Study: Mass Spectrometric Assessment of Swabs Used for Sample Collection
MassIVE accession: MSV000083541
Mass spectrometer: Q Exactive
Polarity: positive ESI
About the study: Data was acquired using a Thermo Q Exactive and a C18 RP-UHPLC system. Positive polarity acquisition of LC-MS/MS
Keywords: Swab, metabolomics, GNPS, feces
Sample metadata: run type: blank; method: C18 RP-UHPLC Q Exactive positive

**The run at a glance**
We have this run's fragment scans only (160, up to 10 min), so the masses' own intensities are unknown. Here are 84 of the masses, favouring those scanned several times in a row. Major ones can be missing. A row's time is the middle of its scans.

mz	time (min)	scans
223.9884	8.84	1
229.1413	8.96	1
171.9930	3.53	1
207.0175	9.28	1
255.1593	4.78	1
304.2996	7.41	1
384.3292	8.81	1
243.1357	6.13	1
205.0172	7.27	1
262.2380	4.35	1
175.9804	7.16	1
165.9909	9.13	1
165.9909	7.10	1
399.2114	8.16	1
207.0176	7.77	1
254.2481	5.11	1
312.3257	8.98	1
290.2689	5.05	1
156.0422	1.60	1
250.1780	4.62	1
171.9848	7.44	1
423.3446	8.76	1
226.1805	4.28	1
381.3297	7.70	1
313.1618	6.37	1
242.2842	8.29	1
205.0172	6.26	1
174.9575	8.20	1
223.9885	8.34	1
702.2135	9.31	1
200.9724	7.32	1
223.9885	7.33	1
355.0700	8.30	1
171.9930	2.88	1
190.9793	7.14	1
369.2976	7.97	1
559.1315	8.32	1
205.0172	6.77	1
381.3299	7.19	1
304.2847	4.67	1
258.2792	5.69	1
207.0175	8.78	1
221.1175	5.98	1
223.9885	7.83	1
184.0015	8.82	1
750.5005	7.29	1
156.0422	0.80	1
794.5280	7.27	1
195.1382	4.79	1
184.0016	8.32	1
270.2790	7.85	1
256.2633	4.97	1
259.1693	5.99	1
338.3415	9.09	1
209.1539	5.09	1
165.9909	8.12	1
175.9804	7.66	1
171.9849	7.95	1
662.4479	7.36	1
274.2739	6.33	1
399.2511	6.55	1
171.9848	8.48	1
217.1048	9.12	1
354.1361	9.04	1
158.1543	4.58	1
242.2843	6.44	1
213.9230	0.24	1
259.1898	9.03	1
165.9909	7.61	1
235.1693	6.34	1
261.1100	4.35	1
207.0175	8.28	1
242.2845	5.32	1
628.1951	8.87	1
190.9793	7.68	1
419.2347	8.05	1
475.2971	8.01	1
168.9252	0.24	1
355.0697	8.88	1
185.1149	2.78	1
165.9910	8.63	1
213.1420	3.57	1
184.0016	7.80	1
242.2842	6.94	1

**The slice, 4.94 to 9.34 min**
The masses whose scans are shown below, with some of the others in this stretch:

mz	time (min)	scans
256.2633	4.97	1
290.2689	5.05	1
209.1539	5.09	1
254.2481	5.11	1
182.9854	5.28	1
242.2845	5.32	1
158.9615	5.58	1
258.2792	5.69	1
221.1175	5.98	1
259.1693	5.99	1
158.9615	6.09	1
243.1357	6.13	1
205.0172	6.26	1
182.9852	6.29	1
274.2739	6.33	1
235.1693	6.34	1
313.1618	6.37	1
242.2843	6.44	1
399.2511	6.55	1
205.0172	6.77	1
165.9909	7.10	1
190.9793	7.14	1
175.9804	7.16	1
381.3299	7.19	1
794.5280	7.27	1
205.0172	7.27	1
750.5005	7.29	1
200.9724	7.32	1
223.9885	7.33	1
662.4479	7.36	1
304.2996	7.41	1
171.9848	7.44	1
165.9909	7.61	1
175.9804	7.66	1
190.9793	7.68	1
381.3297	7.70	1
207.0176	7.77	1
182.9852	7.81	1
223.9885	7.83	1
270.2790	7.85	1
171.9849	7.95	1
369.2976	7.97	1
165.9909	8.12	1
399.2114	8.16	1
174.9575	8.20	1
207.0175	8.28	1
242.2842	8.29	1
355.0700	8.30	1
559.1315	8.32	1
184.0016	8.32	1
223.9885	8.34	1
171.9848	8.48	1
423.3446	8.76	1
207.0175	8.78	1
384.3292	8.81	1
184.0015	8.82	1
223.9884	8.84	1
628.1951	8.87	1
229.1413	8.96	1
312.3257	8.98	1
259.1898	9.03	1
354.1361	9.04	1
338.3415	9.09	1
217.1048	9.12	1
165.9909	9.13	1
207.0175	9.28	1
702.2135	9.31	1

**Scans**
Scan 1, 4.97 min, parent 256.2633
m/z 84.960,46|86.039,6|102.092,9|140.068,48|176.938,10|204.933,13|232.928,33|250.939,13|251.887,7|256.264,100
The ion is C16H34NO+. Much of the strong signal is not assigned to this ion.

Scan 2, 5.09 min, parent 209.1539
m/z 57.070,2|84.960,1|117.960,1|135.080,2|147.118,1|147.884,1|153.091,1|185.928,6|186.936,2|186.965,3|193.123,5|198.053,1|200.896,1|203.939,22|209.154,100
Likely inorganic or metal-containing ion. Estimated probability 0.80.

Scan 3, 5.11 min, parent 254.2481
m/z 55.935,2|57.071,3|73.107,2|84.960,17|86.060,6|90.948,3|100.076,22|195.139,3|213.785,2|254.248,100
Best ion formula, uncertain: C16H32NO+. A better scan would help confirm this. Estimated probability 0.69.
Assigned peaks: 57.071 = C4H9+; 86.060 = C4H8NO+; 100.076 = C5H10NO+; 254.248 = C16H32NO+ precursor

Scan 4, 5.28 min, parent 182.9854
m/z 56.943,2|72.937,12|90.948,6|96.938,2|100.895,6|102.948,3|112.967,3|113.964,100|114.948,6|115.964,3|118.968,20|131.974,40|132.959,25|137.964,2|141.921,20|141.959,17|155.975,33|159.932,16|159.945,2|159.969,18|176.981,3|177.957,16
Likely inorganic or metal-containing ion. Estimated probability 0.80.

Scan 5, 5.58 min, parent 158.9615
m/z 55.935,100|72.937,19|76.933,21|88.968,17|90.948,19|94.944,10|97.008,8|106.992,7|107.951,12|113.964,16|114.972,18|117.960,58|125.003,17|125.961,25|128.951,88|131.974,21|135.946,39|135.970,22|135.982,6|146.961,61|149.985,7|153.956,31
Likely salt cluster ion. Estimated probability 0.80.

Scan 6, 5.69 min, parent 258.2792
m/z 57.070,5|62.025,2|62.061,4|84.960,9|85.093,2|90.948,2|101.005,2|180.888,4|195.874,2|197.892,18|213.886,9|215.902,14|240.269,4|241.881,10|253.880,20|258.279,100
Mass differences fit H2O to 240.269.

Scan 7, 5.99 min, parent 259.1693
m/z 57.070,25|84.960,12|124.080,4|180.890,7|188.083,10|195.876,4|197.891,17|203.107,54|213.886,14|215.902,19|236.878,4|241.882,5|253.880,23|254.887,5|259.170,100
Mass differences fit C4H8 to 203.107.

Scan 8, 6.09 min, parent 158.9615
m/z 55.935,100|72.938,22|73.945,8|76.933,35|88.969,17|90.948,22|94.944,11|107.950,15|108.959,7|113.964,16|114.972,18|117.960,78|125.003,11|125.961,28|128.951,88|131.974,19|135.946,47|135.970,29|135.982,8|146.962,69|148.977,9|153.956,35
Likely salt cluster ion. Estimated probability 0.80.

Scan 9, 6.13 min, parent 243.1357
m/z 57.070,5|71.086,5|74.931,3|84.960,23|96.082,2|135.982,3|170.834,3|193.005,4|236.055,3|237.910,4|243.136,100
Unknown.

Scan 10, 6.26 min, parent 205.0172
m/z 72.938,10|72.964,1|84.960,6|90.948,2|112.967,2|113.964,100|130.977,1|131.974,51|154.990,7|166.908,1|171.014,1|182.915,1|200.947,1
Likely inorganic or metal-containing ion. Estimated probability 0.80.

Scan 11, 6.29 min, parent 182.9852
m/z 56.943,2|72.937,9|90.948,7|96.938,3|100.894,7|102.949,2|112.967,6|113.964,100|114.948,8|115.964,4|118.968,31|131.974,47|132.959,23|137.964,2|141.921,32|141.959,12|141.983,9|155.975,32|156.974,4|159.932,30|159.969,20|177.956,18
Likely inorganic or metal-containing ion. Estimated probability 0.80.

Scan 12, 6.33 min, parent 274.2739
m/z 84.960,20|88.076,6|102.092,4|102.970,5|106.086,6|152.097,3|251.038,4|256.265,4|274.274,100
The ion is C16H36NO2+.

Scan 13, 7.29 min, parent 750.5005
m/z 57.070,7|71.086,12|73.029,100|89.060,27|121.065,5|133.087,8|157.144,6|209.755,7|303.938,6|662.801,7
Ion C38H72NO13+, likely [M+NH4]+ of C38H68O13; structure open. Estimated probability 0.82.
Assigned peaks: 57.070 = C4H9+; 71.086 = C5H11+; 73.029 = C3H5O2+; 89.060 = C4H9O2+; 121.065 = C8H9O+; 133.087 = C6H13O3+
Ranked candidates for C38H68O13 [M+NH4]+: CCCCCCCCCc1ccc(OCCOCCOCCOCCOCCOCCOCCOCCOCCOCCOCCC(=O)O)cc1 (13%); CCCCCCCCCc1ccc(OCCOCCOCCOCCOCCOCCOCCOCCOCCOCCOCC(=O)OC)cc1 (10%); CCCCCCCCCc1ccc(OCCOCCOCCOCCOCCOCCOCCOCCOCCOCCOCCOC=O)cc1 (in silico) (10%); not listed (67%)

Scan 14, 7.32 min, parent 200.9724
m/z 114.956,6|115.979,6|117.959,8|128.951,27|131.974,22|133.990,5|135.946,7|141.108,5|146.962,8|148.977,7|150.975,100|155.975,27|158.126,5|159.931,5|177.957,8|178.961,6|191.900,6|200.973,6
Likely inorganic or metal-containing ion. Estimated probability 0.80.

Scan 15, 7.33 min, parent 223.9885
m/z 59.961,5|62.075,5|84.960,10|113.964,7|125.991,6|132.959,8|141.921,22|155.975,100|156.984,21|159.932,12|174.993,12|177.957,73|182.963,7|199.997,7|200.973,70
Likely inorganic or metal-containing ion. Estimated probability 0.80.

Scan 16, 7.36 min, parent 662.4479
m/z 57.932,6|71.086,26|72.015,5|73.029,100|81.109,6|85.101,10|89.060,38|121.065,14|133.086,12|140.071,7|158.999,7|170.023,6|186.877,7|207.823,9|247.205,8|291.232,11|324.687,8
Ion C34H64NO11+, likely [M+NH4]+ of C34H60O11; structure open. Estimated probability 0.89. Likely class: Benzene and substituted derivatives.
Assigned peaks: 71.086 = C5H11+; 73.029 = C3H5O2+; 85.101 = C6H13+; 89.060 = C4H9O2+; 121.065 = C8H9O+; 133.086 = C6H13O3+; 247.205 = C17H27O+; 291.232 = C19H31O2+
Ranked candidates for C34H60O11 [M+NH4]+: CCCCCCCCCc1ccc(OCCOCCOCCOCCOCCOCCOCCOCCOCCOC=O)cc1 (in silico) (14%); CCCCCCCCCc1ccc(OCCOCCOCCOCCOCCOCCOCCOCCOCCC(=O)O)cc1 (13%); CCCCCCCCCc1ccc(OCCOCCOCCOCCOCCOCCOCCOCCOCC(=O)OC)cc1 (5%); not listed (68%)

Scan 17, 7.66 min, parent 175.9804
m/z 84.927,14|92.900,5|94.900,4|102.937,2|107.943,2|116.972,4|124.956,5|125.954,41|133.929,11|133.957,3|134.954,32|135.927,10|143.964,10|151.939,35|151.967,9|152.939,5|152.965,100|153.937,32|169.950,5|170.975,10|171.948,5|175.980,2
Likely inorganic or metal-containing ion. Estimated probability 0.80.

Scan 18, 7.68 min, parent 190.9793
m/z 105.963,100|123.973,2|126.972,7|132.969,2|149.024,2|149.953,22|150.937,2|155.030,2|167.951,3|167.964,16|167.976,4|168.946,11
Likely inorganic or metal-containing ion. Estimated probability 0.80.

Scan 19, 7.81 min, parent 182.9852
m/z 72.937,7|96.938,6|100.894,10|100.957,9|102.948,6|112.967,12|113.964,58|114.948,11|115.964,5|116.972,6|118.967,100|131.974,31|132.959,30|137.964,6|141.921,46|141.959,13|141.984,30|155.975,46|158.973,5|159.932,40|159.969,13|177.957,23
Likely inorganic or metal-containing ion. Estimated probability 0.80.

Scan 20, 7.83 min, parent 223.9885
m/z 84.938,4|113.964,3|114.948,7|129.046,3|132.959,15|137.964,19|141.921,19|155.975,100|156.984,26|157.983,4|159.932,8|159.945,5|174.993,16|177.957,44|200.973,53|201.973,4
Likely inorganic or metal-containing ion. Estimated probability 0.80.

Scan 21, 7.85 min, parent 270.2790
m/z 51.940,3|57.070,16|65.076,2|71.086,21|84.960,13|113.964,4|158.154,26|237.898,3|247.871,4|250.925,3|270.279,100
Ion C17H36NO+, likely [M+H]+ of C17H35NO; structure open. A better scan would help confirm this. Estimated probability 0.86.
Assigned peaks: 57.070 = C4H9+; 71.086 = C5H11+; 158.154 = C9H20NO+; 270.279 = C17H36NO+ precursor
Ranked candidates for C17H35NO [M+H]+: N-propyltetradecanamide, CCCCCCCCCCCCCC(=O)NCCC (18%); N-dodecylpentanamide, CCCCCCCCCCCCNC(=O)CCCC (14%); Capsi-amide, CC(=O)NCCCCCCCCCCCCC(C)C (6%); not listed (62%)

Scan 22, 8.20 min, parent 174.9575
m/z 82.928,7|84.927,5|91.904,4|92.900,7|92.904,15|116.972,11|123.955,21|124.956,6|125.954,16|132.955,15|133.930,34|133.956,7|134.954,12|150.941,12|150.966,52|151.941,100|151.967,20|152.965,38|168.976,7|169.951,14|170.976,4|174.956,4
Likely inorganic or metal-containing ion. Estimated probability 0.80.

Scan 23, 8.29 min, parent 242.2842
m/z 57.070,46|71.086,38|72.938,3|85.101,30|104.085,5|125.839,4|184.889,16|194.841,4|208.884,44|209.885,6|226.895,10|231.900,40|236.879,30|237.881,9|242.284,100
The ion is C16H36N+.

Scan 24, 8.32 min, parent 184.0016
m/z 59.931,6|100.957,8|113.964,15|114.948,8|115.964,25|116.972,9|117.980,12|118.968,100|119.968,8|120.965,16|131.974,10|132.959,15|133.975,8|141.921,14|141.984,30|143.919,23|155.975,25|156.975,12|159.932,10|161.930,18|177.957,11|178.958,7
Likely inorganic or metal-containing ion. Estimated probability 0.80.

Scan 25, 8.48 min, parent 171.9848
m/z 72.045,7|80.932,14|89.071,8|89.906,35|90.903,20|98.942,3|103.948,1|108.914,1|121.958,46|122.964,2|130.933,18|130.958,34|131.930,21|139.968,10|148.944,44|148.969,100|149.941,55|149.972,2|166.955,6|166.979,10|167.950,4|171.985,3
Likely inorganic or metal-containing ion. Estimated probability 0.80.

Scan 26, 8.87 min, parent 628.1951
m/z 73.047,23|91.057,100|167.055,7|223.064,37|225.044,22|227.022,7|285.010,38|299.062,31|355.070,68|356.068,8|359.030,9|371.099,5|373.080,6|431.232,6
Likely siloxane background ion. Estimated probability 0.95.

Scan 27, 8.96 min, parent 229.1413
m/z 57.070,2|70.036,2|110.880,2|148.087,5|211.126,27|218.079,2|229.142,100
Unassigned.

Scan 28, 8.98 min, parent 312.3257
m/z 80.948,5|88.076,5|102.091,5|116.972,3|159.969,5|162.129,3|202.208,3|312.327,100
Ion C20H42NO+, likely [M+H]+ of C20H41NO; structure open.

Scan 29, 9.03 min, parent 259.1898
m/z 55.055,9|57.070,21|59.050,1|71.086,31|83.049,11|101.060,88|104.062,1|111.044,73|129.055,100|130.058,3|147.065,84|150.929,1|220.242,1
[M+H]+ of C14H26O4; probably Mono(2-ethylhexyl) adipate, CCCCC(CC)COC(=O)CCCCC(=O)O or a near isomer. Estimated probability 0.83.
Assigned peaks: 55.055 = C4H7+; 57.070 = C4H9+; 71.086 = C5H11+; 83.049 = C5H7O+; 101.060 = C5H9O2+; 111.044 = C6H7O2+; 129.055 = C6H9O3+; 147.065 = C6H11O4+
Ranked candidates for C14H26O4 [M+H]+: Mono(2-ethylhexyl) adipate, CCCCC(CC)COC(=O)CCCCC(=O)O (40%); Diisobutyl adipate, CC(C)COC(=O)CCCCC(=O)OCC(C)C (4%); not listed (56%)

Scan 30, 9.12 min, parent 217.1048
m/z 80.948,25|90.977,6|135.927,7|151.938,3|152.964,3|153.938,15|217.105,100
Likely inorganic or metal-containing ion. Estimated probability 0.80.

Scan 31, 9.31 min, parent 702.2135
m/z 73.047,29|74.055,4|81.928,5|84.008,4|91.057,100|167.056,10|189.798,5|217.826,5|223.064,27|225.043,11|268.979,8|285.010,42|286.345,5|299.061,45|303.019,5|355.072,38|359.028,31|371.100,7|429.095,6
Likely siloxane background ion. Estimated probability 0.95.

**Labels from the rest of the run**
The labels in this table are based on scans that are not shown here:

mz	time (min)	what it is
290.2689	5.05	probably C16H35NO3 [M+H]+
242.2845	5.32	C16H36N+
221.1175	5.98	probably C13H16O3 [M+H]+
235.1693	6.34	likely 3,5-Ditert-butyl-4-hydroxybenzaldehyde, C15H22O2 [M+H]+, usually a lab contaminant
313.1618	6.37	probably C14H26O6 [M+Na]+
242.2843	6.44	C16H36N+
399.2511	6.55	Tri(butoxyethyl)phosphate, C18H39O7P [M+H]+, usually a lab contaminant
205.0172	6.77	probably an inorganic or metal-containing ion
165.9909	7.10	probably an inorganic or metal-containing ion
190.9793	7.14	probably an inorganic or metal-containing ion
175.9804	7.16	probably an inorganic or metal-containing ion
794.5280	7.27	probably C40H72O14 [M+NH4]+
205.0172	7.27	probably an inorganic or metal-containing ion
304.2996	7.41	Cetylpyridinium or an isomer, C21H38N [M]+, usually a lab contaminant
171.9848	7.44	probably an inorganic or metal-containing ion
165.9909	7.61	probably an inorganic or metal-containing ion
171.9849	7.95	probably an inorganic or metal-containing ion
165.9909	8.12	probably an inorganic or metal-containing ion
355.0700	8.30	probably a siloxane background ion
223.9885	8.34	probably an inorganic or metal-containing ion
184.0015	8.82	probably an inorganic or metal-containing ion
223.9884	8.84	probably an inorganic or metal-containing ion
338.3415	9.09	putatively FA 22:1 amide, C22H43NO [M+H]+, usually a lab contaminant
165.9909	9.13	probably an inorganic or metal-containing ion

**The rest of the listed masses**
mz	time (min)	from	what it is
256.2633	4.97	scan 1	probably C16H34NO+ (the spectrum may be mixed)
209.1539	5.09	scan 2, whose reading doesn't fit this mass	not assigned
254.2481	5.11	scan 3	tentatively C16H32NO+
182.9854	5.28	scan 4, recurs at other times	probably an inorganic or metal-containing ion (perhaps background, or a peak's tail)
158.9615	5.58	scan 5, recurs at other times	probably a salt cluster ion (perhaps background, or a peak's tail)
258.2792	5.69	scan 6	not assigned
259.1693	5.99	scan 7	not assigned
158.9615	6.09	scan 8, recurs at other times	probably a salt cluster ion (perhaps background, or a peak's tail)
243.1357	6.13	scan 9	not assigned
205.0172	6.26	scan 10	probably an inorganic or metal-containing ion
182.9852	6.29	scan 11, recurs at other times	probably an inorganic or metal-containing ion (perhaps background, or a peak's tail)
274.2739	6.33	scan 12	probably C16H36NO2+
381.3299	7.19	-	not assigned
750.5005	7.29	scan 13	probably C38H68O13 [M+NH4]+
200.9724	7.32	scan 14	probably an inorganic or metal-containing ion
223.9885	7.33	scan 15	probably an inorganic or metal-containing ion
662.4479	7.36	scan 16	probably C34H60O11 [M+NH4]+
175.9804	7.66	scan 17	probably an inorganic or metal-containing ion
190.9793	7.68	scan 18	probably an inorganic or metal-containing ion
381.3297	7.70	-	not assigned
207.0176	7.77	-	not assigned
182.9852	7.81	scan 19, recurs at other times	probably an inorganic or metal-containing ion (perhaps background, or a peak's tail)
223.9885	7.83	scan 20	probably an inorganic or metal-containing ion
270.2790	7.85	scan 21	probably C17H35NO [M+H]+
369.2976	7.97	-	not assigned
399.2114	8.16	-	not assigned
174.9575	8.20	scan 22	probably an inorganic or metal-containing ion
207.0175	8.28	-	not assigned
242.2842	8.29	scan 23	probably C16H36N+
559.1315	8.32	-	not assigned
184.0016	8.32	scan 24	probably an inorganic or metal-containing ion
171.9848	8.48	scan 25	probably an inorganic or metal-containing ion
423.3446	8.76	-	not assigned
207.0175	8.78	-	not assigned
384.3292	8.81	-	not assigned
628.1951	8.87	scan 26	probably a siloxane background ion
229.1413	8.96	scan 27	not assigned
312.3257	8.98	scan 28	probably C20H41NO [M+H]+
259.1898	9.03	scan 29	likely Mono(2-ethylhexyl) adipate or an isomer, C14H26O4 [M+H]+, usually a lab contaminant
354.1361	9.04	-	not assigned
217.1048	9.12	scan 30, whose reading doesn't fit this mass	not assigned
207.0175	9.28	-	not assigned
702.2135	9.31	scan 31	probably a siloxane background ion